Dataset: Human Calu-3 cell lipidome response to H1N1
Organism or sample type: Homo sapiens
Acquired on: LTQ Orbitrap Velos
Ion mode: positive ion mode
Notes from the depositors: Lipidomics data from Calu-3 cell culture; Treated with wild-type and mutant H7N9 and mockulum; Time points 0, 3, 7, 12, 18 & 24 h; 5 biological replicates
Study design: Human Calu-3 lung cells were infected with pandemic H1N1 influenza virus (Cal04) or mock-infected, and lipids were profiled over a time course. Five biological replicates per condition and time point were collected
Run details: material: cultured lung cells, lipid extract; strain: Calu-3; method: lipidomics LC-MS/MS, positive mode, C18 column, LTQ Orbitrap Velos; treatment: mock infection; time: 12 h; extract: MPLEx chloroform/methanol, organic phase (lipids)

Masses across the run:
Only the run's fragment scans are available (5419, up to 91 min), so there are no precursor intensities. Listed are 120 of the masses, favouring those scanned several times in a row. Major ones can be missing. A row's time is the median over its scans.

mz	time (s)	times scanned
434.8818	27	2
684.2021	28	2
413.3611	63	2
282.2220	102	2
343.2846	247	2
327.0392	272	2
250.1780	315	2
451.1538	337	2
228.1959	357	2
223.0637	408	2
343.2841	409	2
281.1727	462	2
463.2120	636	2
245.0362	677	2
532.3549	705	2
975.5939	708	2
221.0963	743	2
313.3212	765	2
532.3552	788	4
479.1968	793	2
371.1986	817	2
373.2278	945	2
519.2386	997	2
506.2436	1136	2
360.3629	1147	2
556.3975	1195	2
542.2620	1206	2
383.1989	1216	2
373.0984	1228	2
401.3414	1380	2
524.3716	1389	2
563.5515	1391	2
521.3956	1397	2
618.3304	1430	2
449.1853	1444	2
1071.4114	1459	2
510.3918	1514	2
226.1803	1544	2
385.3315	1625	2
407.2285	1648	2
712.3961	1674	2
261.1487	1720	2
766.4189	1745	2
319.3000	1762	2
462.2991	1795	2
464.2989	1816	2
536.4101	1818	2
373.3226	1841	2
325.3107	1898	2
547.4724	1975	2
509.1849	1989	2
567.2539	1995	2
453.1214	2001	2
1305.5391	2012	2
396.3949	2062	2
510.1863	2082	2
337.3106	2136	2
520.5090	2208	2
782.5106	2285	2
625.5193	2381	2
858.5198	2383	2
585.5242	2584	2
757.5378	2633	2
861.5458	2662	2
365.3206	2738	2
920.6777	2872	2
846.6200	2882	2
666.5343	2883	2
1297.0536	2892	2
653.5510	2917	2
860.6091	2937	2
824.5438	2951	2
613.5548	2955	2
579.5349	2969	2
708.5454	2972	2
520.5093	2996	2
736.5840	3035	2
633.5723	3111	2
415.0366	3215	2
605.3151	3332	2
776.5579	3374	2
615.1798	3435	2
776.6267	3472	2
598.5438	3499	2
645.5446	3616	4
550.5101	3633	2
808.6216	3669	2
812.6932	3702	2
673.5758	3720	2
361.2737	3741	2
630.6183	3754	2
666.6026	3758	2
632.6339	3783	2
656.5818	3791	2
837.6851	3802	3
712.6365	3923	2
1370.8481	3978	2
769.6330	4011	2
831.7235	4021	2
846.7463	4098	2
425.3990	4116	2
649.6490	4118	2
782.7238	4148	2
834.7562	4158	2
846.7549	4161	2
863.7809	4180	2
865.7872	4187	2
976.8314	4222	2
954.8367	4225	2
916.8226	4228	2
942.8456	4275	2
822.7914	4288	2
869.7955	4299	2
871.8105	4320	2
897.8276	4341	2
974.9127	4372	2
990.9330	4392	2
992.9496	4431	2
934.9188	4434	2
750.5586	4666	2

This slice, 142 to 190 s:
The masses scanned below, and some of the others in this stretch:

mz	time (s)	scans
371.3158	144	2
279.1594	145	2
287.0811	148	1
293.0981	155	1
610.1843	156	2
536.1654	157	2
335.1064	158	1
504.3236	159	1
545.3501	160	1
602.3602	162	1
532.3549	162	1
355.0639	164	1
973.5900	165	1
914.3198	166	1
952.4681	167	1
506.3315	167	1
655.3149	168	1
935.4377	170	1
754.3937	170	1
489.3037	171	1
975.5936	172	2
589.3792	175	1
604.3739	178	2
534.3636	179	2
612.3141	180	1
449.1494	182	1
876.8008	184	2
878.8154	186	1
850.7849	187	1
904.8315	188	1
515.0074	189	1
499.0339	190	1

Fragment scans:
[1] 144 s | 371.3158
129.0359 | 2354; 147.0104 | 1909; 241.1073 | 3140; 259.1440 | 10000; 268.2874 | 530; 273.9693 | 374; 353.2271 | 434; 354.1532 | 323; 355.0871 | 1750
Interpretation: The ion is C22H43O4+. This scan alone may not settle the call. Some main peaks are unassigned, so the spectrum may be mixed.

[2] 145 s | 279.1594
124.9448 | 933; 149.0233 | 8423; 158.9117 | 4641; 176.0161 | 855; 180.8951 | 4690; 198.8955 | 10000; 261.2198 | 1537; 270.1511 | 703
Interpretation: The ion is C16H23O4+. This scan alone may not settle the call.

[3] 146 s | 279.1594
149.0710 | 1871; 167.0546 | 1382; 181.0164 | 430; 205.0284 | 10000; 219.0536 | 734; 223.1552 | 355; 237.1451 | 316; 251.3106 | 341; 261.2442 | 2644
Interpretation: Ion formula probably C16H23O4+. This scan alone may not settle the call. Some main peaks are unassigned, so the spectrum may be mixed.

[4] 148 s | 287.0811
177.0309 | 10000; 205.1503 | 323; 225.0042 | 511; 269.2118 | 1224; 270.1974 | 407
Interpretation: Ranked ion formulas (unconfirmed): C9H21O6P2+, score 0.08.

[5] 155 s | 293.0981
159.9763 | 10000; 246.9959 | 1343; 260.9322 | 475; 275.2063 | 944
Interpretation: The ion is C10H17N2O8+. This scan alone may not settle the call.

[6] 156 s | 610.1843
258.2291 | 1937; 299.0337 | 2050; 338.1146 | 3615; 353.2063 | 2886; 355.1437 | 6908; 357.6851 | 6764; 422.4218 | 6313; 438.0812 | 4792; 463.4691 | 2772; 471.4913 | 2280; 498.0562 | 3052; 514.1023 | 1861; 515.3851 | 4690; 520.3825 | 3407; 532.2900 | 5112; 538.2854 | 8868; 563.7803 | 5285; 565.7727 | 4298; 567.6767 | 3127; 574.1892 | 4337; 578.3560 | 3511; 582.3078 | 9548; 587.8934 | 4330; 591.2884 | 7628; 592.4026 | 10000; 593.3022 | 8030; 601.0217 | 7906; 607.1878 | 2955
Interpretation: Likely siloxane background ion. This scan alone may not settle the call.

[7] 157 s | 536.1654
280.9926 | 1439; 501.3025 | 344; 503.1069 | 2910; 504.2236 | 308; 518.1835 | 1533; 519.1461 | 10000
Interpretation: Likely siloxane background ion. This scan alone may not settle the call.

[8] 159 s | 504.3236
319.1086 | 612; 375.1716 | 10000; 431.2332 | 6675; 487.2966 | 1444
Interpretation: Neutral losses: NH3 to 487.2966. Ion formula probably C29H47NO4P+.
Ranked candidates for C29H43O4P [M+NH4]+:
- CC(C)(C)c1cc2c(c(C(C)(C)C)c1)OP(=O)(O)Oc1c(cc(C(C)(C)C)cc1C(C)(C)C)C2 0.29
- not listed 0.71

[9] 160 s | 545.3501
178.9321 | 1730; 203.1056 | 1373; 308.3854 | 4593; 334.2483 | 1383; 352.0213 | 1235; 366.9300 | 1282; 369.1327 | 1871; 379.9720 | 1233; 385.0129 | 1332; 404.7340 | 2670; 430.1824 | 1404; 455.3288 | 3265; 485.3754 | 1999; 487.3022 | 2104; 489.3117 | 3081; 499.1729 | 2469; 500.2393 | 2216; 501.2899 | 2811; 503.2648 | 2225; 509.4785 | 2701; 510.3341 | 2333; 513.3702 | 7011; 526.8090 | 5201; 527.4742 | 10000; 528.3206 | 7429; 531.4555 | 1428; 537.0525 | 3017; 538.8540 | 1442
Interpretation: Ion formula probably C31H50N2O4P+. Another ion of the same compound would help confirm this.

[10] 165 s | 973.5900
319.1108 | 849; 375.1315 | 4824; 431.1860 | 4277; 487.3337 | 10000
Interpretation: Ion formula probably C58H87O8P2+. This scan alone may not settle the call.

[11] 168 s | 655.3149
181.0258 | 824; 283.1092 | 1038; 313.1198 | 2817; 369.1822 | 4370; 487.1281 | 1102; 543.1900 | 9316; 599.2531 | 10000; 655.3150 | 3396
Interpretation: Neutral losses: C4H8 to 599.2531. Ranked ion formulas (unconfirmed): C40H44N2NaO5+, score 0.51. If right, neutral C40H44N2O5, [M+Na]+.

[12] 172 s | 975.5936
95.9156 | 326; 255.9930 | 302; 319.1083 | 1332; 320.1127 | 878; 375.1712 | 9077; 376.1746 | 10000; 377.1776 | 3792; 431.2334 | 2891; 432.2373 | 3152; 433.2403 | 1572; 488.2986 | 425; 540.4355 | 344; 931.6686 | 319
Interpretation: Ion formula probably C58H87O8P2+. The selected precursor is its M+2 isotope peak.

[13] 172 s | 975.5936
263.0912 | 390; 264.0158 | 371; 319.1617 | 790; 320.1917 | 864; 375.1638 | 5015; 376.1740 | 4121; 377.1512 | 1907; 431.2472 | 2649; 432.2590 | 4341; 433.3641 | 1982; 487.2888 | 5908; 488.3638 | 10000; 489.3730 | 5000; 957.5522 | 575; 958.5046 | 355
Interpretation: Ion formula probably C58H87O8P2+. The selected precursor is its M+2 isotope peak.

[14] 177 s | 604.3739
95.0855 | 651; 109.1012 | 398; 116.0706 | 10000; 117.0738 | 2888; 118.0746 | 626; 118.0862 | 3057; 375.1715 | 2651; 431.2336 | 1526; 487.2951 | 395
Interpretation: Small ions: 118.0862 C5H12NO2+, 116.0706 C5H10NO2+, 95.0855 C7H11+.

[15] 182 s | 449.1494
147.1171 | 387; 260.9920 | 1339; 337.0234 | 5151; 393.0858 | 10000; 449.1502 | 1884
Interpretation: Neutral losses: C4H8 to 393.0858. Ranked ion formulas (unconfirmed): C20H25N4O6S+, score 0.36.

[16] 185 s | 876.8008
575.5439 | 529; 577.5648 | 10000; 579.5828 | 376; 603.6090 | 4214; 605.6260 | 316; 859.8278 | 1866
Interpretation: Ion formula probably C55H106NO6+. This scan alone may not settle the call.

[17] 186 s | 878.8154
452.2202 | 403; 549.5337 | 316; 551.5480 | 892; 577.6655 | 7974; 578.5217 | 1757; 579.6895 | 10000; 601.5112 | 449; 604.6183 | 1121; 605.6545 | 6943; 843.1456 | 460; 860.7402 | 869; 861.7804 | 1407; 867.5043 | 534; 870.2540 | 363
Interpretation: Ion formula probably C55H108NO6+.

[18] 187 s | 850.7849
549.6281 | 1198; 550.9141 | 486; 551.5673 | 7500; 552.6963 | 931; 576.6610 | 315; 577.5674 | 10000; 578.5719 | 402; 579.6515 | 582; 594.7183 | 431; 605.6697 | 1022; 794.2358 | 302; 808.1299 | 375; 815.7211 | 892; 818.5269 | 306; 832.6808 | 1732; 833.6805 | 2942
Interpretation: Ion formula probably C53H104NO6+. This scan alone may not settle the call.

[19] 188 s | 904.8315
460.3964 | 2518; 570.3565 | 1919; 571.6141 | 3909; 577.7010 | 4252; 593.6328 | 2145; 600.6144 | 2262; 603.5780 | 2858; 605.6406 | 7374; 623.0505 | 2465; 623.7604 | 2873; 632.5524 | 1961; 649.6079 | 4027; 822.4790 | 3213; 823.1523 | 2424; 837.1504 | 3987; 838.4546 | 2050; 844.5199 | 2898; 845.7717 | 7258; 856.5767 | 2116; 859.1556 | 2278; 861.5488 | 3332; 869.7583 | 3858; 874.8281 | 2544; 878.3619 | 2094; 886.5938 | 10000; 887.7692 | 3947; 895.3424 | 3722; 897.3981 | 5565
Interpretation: Ion formula probably C57H110NO6+.

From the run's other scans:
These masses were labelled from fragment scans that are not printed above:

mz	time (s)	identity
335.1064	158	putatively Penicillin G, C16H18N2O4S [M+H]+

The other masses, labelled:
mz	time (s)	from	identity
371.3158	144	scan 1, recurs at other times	probably C22H43O4+ (the spectrum may be mixed) (perhaps background, or a peak's tail)
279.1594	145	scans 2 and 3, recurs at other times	probably C16H23O4+ (perhaps background, or a peak's tail)
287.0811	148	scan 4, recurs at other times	unassigned (perhaps background, or a peak's tail)
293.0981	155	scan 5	probably C10H17N2O8+
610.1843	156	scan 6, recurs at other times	probably a siloxane background ion (perhaps background, or a peak's tail)
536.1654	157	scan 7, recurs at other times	probably a siloxane background ion (perhaps background, or a peak's tail)
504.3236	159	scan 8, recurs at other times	tentatively C29H47NO4P+ (perhaps background, or a peak's tail)
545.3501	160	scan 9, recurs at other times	tentatively C31H50N2O4P+ (perhaps background, or a peak's tail)
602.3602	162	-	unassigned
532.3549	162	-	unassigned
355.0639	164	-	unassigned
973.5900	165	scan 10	tentatively C58H87O8P2+
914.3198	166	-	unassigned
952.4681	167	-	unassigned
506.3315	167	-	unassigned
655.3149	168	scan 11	unassigned
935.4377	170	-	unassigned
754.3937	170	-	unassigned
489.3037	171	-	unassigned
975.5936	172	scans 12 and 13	perhaps an isotope peak of C58H87O8P2+
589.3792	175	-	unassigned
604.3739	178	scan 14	unassigned
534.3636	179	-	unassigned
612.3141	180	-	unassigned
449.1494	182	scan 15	unassigned
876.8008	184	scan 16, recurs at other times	tentatively C55H106NO6+ (perhaps background, or a peak's tail)
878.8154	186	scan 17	tentatively C55H108NO6+
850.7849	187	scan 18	tentatively C53H104NO6+
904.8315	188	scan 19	tentatively C57H110NO6+
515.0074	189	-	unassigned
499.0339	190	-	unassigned